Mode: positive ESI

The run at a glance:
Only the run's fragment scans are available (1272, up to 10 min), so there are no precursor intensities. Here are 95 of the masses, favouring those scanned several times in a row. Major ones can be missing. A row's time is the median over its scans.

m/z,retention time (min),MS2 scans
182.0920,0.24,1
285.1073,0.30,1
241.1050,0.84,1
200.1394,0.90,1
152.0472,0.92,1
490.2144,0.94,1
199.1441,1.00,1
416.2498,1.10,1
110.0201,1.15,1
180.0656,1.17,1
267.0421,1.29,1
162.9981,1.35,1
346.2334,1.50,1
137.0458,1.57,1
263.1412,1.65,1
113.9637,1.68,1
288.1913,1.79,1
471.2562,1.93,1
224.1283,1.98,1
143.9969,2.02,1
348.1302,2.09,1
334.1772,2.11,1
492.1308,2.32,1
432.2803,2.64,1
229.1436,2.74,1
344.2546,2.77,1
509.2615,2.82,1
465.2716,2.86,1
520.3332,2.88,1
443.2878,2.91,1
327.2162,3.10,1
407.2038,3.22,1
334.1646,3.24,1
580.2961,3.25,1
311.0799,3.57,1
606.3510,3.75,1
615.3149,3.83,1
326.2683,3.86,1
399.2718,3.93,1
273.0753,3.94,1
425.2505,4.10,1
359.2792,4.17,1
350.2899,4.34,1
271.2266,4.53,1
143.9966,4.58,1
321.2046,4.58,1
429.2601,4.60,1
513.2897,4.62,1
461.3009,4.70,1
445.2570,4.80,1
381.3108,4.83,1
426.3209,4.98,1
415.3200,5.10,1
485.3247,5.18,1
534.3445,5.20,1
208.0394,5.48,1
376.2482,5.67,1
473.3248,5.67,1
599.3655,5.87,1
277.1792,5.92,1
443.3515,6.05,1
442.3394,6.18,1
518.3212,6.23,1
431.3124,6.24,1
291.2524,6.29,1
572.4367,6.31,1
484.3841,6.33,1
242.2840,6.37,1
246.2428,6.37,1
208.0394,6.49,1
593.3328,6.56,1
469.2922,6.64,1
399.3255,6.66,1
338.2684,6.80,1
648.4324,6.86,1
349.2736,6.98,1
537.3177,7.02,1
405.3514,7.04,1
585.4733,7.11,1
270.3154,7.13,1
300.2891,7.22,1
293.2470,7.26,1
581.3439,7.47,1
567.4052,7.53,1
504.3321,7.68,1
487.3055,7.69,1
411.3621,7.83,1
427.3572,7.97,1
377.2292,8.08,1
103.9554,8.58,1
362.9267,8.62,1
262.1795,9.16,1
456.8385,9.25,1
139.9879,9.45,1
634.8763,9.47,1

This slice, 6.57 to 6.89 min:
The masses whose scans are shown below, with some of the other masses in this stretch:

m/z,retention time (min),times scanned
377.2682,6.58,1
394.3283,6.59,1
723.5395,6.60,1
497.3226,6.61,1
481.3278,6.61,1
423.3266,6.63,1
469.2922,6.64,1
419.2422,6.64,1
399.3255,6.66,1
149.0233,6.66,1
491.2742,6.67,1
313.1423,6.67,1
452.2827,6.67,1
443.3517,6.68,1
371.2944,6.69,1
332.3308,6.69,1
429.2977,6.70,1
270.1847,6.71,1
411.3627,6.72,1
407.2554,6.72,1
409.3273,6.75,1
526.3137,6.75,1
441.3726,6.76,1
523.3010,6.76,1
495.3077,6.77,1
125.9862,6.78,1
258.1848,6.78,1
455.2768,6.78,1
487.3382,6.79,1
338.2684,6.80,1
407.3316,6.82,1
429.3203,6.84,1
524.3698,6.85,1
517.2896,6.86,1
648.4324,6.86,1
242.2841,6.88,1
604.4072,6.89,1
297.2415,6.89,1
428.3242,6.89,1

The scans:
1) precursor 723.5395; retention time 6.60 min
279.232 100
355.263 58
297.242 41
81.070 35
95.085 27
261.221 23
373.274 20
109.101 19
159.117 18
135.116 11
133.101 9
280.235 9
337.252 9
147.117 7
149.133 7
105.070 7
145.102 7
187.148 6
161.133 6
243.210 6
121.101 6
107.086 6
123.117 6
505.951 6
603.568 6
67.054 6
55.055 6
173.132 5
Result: Ion C39H77N2NaO6P+, likely [M+Na]+ of C39H77N2O6P; structure open. Estimated probability 0.85. Likely class: Sphingolipids. This scan alone may not settle the call.
Assigned peaks:
m/z 55.055 C4H7+
m/z 67.054 C5H7+
m/z 81.070 C6H9+
m/z 95.085 C7H11+
m/z 105.070 C8H9+
m/z 107.086 C8H11+
m/z 109.101 C8H13+
m/z 121.101 C9H13+
m/z 123.117 C9H15+
m/z 133.101 C10H13+
m/z 135.116 C10H15+
m/z 145.102 C11H13+
m/z 147.117 C11H15+
m/z 149.133 C11H17+
m/z 159.117 C12H15+
m/z 161.133 C12H17+
m/z 173.132 C13H17+
m/z 187.148 C14H19+
m/z 243.210 C18H27+
m/z 261.221 C18H29O+
m/z 279.232 C18H31O2+

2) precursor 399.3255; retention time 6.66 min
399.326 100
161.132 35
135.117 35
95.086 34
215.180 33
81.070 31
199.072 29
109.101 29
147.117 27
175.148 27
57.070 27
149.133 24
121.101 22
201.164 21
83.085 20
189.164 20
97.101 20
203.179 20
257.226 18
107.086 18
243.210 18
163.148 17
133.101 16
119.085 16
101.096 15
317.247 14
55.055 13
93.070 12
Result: Composition C27H43O2+; not identified further. Estimated probability 1.00. Likely class: Steroids and steroid derivatives.
Assigned peaks:
m/z 55.055 C4H7+
m/z 57.070 C4H9+
m/z 81.070 C6H9+
m/z 83.085 C6H11+
m/z 93.070 C7H9+
m/z 95.086 C7H11+
m/z 97.101 C7H13+
m/z 101.096 C6H13O+
m/z 107.086 C8H11+
m/z 109.101 C8H13+
m/z 119.085 C9H11+
m/z 121.101 C9H13+
m/z 133.101 C10H13+
m/z 135.117 C10H15+
m/z 147.117 C11H15+
m/z 149.133 C11H17+
m/z 161.132 C12H17+
m/z 163.148 C12H19+
m/z 175.148 C13H19+
m/z 189.164 C14H21+
m/z 201.164 C15H21+
m/z 203.179 C15H23+
m/z 215.180 C16H23+
m/z 243.210 C18H27+
m/z 257.226 C19H29+
m/z 317.247 C21H33O2+ loss of C6H10
m/z 399.326 C27H43O2+ precursor
Possible structures (probability):
3-hydroxy-5-cholestenoic acid, CC(CCCC(C)C1CCC2C3CC=C4CC(O)CCC4(C)C3CCC12C)C(=O)O as [M+H-H2O]+ 5%
3beta,7beta-Dihydroxy-5beta-cholestan-26-oic acid, CC(CCCC(C)C1CCC2C3C(O)CC4CC(O)CCC4(C)C3CCC12C)C(=O)O as [M+H-2H2O]+ 5%
not listed 90%

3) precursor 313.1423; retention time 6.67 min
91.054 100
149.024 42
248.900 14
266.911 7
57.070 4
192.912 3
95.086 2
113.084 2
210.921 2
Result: [M+H]+ of C19H20O4: Benzyl butyl phthalate, CCCCOC(=O)c1ccccc1C(=O)OCc1ccccc1, or an isomer much like it. Estimated probability 0.93. Likely class: Benzene and substituted derivatives.
Assigned peaks:
m/z 57.070 C4H9+
m/z 91.054 C7H7+
m/z 149.024 C8H5O3+

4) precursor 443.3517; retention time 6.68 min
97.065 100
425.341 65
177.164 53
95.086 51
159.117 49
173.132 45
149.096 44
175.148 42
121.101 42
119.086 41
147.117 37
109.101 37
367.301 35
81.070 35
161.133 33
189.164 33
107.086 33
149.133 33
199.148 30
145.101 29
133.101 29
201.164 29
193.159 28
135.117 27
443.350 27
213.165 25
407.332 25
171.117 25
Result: Level 3: related to the [M+H]+ ion of 22-Hydoxy-2-hopen-1-one, CC(C)(O)C1CCC2(C)C1CCC1(C)C2CCC2C3(C)C(=O)C=CC(C)(C)C3CCC21C, with +O -CH2 (+1.9793 Da). (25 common, 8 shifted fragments) Formula C29H46O3, [M+H]+. The formula is firmer than the structure.
Assigned peaks:
m/z 81.070 C6H9+
m/z 95.086 C7H11+
m/z 97.065 C6H9O+
m/z 107.086 C8H11+
m/z 109.101 C8H13+
m/z 119.086 C9H11+
m/z 121.101 C9H13+
m/z 133.101 C10H13+
m/z 135.117 C10H15+
m/z 145.101 C11H13+
m/z 147.117 C11H15+
m/z 149.096 C10H13O+
m/z 149.133 C11H17+
m/z 159.117 C12H15+
m/z 161.133 C12H17+
m/z 171.117 C13H15+
m/z 173.132 C13H17+
m/z 175.148 C13H19+
m/z 177.164 C13H21+
m/z 189.164 C14H21+
m/z 193.159 C13H21O+
m/z 199.148 C15H19+
m/z 201.164 C15H21+
m/z 213.165 C16H21+
m/z 367.301 C26H39O+ loss of C3H8O2
m/z 407.332 C29H43O+ loss of 2 H2O
m/z 425.341 C29H45O2+ loss of H2O
m/z 443.350 C29H47O3+ precursor

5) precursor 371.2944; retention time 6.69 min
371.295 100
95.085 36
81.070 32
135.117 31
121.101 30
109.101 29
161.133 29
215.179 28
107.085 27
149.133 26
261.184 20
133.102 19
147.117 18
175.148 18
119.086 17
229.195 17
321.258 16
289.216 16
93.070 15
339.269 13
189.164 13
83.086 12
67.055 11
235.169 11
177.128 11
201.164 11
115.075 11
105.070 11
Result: Composition C25H39O2+; not identified further. Estimated probability 1.00.
Assigned peaks:
m/z 67.055 C5H7+
m/z 81.070 C6H9+
m/z 83.086 C6H11+
m/z 93.070 C7H9+
m/z 95.085 C7H11+
m/z 105.070 C8H9+
m/z 107.085 C8H11+
m/z 109.101 C8H13+
m/z 115.075 C6H11O2+
m/z 119.086 C9H11+
m/z 121.101 C9H13+
m/z 133.102 C10H13+
m/z 135.117 C10H15+
m/z 147.117 C11H15+
m/z 149.133 C11H17+
m/z 161.133 C12H17+
m/z 175.148 C13H19+
m/z 177.128 C12H17O+
m/z 189.164 C14H21+
m/z 201.164 C15H21+
m/z 215.179 C16H23+
m/z 229.195 C17H25+
m/z 235.169 C15H23O2+
m/z 261.184 C17H25O2+
m/z 289.216 C19H29O2+ loss of C6H10
m/z 321.258 C24H33+
m/z 339.269 C24H35O+ loss of CH4O
m/z 371.295 C25H39O2+ precursor

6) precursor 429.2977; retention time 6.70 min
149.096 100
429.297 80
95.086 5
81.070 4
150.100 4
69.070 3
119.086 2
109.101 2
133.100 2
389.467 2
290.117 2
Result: Composition C25H42NaO4+; not identified further. This ion alone may not settle the call. Estimated probability 0.96.
Assigned peaks:
m/z 81.070 C6H9+
m/z 95.086 C7H11+
m/z 149.096 C10H13O+
m/z 429.297 C25H42NaO4+ precursor

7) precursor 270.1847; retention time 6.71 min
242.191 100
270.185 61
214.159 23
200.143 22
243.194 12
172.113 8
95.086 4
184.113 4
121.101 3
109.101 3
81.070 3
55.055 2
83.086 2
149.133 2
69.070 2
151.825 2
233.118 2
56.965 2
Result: Ion C18H24NO+, likely [M+H]+ of C18H23NO; structure open. Estimated probability 0.80.
Assigned peaks:
m/z 95.086 C7H11+
m/z 172.113 C12H14N+ loss of C6H10O
m/z 200.143 C14H18N+ loss of C4H6O
m/z 214.159 C15H20N+ loss of C3H4O
m/z 242.191 C17H24N+ loss of CO
m/z 270.185 C18H24NO+ precursor

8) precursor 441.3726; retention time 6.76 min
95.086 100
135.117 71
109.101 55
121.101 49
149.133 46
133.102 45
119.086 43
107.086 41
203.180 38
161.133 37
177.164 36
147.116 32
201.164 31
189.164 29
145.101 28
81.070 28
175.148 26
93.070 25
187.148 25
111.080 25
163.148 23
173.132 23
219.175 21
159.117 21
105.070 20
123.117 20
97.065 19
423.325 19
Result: Composition C30H49O2+; not identified further. Estimated probability 1.00. Likely class: Prenol lipids.
Assigned peaks:
m/z 81.070 C6H9+
m/z 93.070 C7H9+
m/z 95.086 C7H11+
m/z 97.065 C6H9O+
m/z 105.070 C8H9+
m/z 107.086 C8H11+
m/z 109.101 C8H13+
m/z 111.080 C7H11O+
m/z 119.086 C9H11+
m/z 121.101 C9H13+
m/z 123.117 C9H15+
m/z 133.102 C10H13+
m/z 135.117 C10H15+
m/z 145.101 C11H13+
m/z 147.116 C11H15+
m/z 149.133 C11H17+
m/z 159.117 C12H15+
m/z 161.133 C12H17+
m/z 163.148 C12H19+
m/z 173.132 C13H17+
m/z 175.148 C13H19+
m/z 177.164 C13H21+
m/z 187.148 C14H19+
m/z 189.164 C14H21+
m/z 201.164 C15H21+
m/z 203.180 C15H23+
m/z 219.175 C15H23O+

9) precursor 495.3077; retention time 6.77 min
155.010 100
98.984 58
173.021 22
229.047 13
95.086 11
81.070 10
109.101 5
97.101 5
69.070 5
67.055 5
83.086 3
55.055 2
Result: Ion C24H48O8P+, likely [M+H]+ of C24H47O8P; structure open. Estimated probability 0.99. Likely class: Glycerophospholipids.
Assigned peaks:
m/z 67.055 C5H7+
m/z 69.070 C5H9+
m/z 81.070 C6H9+
m/z 95.086 C7H11+
m/z 97.101 C7H13+
m/z 98.984 H4O4P+
m/z 109.101 C8H13+
m/z 155.010 C3H8O5P+
m/z 173.021 C3H10O6P+
m/z 229.047 C6H14O7P+

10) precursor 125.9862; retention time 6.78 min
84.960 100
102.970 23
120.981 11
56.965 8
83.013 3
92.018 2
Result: Probably not a sample metabolite as such: calcium adduct ion, CaC3H4NO2+. Estimated probability 0.65.

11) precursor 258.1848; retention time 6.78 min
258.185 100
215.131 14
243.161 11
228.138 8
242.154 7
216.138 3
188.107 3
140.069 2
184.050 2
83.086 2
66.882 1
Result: Composition C17H24NO+; not identified further. Estimated probability 0.95.
Assigned peaks:
m/z 83.086 C6H11+
m/z 188.107 C12H14NO+ loss of C5H10
m/z 215.131 C14H17NO+•
m/z 216.138 C14H18NO+ loss of C3H6
m/z 228.138 C15H18NO+ loss of C2H6
m/z 242.154 C16H20NO+ loss of CH4
m/z 243.161 C16H21NO+•
m/z 258.185 C17H24NO+ precursor

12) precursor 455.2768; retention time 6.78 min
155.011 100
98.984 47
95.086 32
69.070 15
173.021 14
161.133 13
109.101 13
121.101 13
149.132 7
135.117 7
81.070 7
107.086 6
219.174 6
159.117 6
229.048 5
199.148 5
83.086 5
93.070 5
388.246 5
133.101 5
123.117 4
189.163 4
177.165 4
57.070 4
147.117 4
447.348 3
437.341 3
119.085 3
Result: Tentatively the lipid LPG O-15:1 (C21H43O8P, [M+H]+). Estimated probability 0.67.
Assigned peaks:
m/z 57.070 C4H9+
m/z 69.070 C5H9+
m/z 81.070 C6H9+
m/z 83.086 C6H11+
m/z 93.070 C7H9+
m/z 95.086 C7H11+
m/z 98.984 H4O4P+
m/z 107.086 C8H11+
m/z 109.101 C8H13+
m/z 121.101 C9H13+
m/z 123.117 C9H15+
m/z 133.101 C10H13+
m/z 135.117 C10H15+
m/z 149.132 C11H17+
m/z 155.011 C3H8O5P+
m/z 159.117 C12H15+
m/z 161.133 C12H17+
m/z 173.021 C3H10O6P+
m/z 189.163 C14H21+
m/z 199.148 C15H19+
m/z 219.174 C15H23O+
m/z 229.048 C6H14O7P+

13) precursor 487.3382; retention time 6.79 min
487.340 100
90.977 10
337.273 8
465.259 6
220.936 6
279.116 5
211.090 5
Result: Tentative composition C28H48NaO5+. This ion alone may not settle the call.

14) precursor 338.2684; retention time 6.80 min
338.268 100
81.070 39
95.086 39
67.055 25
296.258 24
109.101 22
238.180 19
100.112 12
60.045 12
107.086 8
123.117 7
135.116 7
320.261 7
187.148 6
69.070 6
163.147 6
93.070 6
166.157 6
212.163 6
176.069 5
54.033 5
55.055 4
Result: Composition C20H36NO3+; not identified further. Estimated probability 1.00.
Assigned peaks:
m/z 54.033 C3H4N+
m/z 55.055 C4H7+
m/z 60.045 C2H6NO+
m/z 67.055 C5H7+
m/z 69.070 C5H9+
m/z 81.070 C6H9+
m/z 93.070 C7H9+
m/z 95.086 C7H11+
m/z 100.112 C6H14N+
m/z 107.086 C8H11+
m/z 109.101 C8H13+
m/z 123.117 C9H15+
m/z 135.116 C10H15+
m/z 212.163 C12H22NO2+
m/z 238.180 C14H24NO2+
m/z 296.258 C18H34NO2+ loss of C2H2O
m/z 338.268 C20H36NO3+ precursor

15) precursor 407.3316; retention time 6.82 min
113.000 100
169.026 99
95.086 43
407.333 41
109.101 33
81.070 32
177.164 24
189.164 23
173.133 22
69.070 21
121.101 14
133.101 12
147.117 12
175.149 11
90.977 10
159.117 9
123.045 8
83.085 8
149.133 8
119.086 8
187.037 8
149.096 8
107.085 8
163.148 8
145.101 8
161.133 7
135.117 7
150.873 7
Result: Tentative composition C29H43O+. This scan alone may not settle the call. Estimated probability 0.76.
Assigned peaks:
m/z 69.070 C5H9+
m/z 81.070 C6H9+
m/z 83.085 C6H11+
m/z 95.086 C7H11+
m/z 107.085 C8H11+
m/z 109.101 C8H13+
m/z 119.086 C9H11+
m/z 121.101 C9H13+
m/z 133.101 C10H13+
m/z 135.117 C10H15+
m/z 145.101 C11H13+
m/z 147.117 C11H15+
m/z 149.096 C10H13O+
m/z 149.133 C11H17+
m/z 159.117 C12H15+
m/z 161.133 C12H17+
m/z 163.148 C12H19+
m/z 173.133 C13H17+
m/z 175.149 C13H19+
m/z 177.164 C13H21+
m/z 189.164 C14H21+
m/z 407.333 C29H43O+ precursor

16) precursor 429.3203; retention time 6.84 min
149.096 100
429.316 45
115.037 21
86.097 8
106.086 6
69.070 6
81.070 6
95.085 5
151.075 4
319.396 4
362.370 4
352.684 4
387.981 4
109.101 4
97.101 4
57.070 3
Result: Ion C22H46NaO6+, likely [M+Na]+ of C22H46O6; structure open. Estimated probability 0.71.
Assigned peaks:
m/z 69.070 C5H9+
m/z 81.070 C6H9+
m/z 95.085 C7H11+
m/z 115.037 C3H8NaO3+
m/z 149.096 C10H13O+
m/z 429.316 C22H46NaO6+ precursor

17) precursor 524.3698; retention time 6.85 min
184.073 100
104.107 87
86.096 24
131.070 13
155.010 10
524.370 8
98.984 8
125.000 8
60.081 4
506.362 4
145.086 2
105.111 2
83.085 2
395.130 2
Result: Lipid: LPC 18:0 (C26H54NO7P, [M+H]+). The spectrum gives chain length, not branching or attachment site.
Assigned peaks:
m/z 60.081 C3H10N+
m/z 86.096 C5H12N+
m/z 98.984 H4O4P+
m/z 104.107 C5H14NO+
m/z 125.000 C2H6O4P+
m/z 131.070 C6H11O3+
m/z 155.010 C3H8O5P+
m/z 184.073 C5H15NO4P+
m/z 524.370 C26H55NO7P+ precursor

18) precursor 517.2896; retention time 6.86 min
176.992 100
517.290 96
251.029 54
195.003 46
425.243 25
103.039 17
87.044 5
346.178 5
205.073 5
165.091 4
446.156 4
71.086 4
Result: Tentatively the lipid LPG O-18:2 (C24H47O8P, [M+Na]+). Estimated probability 0.65.
Assigned peaks:
m/z 71.086 C5H11+
m/z 87.044 C4H7O2+
m/z 103.039 C4H7O3+
m/z 165.091 C10H13O2+
m/z 176.992 C3H7NaO5P+
m/z 195.003 C3H9NaO6P+
m/z 251.029 C6H13NaO7P+
m/z 517.290 C24H47NaO8P+ precursor

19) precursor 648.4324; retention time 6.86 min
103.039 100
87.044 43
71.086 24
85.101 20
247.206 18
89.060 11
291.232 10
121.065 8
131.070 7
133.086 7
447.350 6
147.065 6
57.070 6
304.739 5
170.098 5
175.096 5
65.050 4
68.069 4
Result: Ion C33H62NO11+, likely [M+NH4]+ of C33H58O11; structure open. Estimated probability 0.97. Likely class: Phenol ethers.
Assigned peaks:
m/z 57.070 C4H9+
m/z 71.086 C5H11+
m/z 85.101 C6H13+
m/z 87.044 C4H7O2+
m/z 89.060 C4H9O2+
m/z 103.039 C4H7O3+
m/z 121.065 C8H9O+
m/z 131.070 C6H11O3+
m/z 133.086 C6H13O3+
m/z 147.065 C6H11O4+
m/z 175.096 C8H15O4+
m/z 247.206 C17H27O+
m/z 291.232 C19H31O2+
Possible structures for C33H58O11 [M+NH4]+ (probability):
CCCCCCCCCc1ccc(OCCOCCOCCOCCOCCOCCOCCOCCOCC(=O)O)cc1 (in silico) 11%
CCC(C)CCC(CC)c1ccc(OCCOCCOCCOCCOCCOCCOCCOCCOCC(=O)O)cc1 5%
not listed 84%

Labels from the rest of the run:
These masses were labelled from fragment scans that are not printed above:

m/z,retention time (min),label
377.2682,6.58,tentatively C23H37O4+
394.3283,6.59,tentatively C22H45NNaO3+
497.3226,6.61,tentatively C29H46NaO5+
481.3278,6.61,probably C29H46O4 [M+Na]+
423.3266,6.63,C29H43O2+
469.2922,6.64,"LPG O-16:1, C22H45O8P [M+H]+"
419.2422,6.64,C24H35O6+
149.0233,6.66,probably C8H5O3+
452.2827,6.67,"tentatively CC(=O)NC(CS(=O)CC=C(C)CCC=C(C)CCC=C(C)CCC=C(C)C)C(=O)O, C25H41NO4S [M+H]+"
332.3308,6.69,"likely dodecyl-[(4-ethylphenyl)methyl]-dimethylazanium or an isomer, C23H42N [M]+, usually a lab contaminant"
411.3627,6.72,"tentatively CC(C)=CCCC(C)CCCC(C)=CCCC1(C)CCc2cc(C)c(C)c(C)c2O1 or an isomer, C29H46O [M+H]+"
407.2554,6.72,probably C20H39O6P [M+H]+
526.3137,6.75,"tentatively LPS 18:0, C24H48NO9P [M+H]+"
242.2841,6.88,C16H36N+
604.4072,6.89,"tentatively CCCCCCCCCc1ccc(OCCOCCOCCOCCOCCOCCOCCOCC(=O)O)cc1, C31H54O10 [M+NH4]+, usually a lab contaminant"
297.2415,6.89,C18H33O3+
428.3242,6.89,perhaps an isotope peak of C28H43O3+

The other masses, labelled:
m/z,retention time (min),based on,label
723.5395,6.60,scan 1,probably C39H77N2O6P [M+Na]+
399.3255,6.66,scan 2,C27H43O2+
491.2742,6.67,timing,probably [M+Na]+ of the molecule that gives 469.2922 (LPG O-16:1)
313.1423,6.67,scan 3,"Benzyl butyl phthalate or an isomer, C19H20O4 [M+H]+, usually a lab contaminant"
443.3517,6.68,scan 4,probably C29H46O3 [M+H]+
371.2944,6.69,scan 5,C25H39O2+
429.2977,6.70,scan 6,probably C25H42NaO4+
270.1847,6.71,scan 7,probably C18H23NO [M+H]+
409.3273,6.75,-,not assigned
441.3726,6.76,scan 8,C30H49O2+
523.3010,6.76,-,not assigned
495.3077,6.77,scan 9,probably C24H47O8P [M+H]+
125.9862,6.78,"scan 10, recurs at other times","probably a calcium adduct ion (perhaps background, or a peak's tail)"
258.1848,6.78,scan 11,C17H24NO+
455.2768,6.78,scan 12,"tentatively LPG O-15:1, C21H43O8P [M+H]+"
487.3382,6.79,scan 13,tentatively C28H48NaO5+
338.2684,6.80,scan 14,C20H36NO3+
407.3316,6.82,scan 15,tentatively C29H43O+
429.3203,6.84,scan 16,probably C22H46O6 [M+Na]+
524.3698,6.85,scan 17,"LPC 18:0, C26H54NO7P [M+H]+"
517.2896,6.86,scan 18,"tentatively LPG O-18:2, C24H47O8P [M+Na]+"
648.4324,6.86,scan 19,probably C33H58O11 [M+NH4]+

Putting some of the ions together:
- At 6.64 min, 2 masses probably come from one molecule, LPG O-16:1 (C22H45O8P): 469.2922 [M+H]+ and 491.2742 [M+Na]+.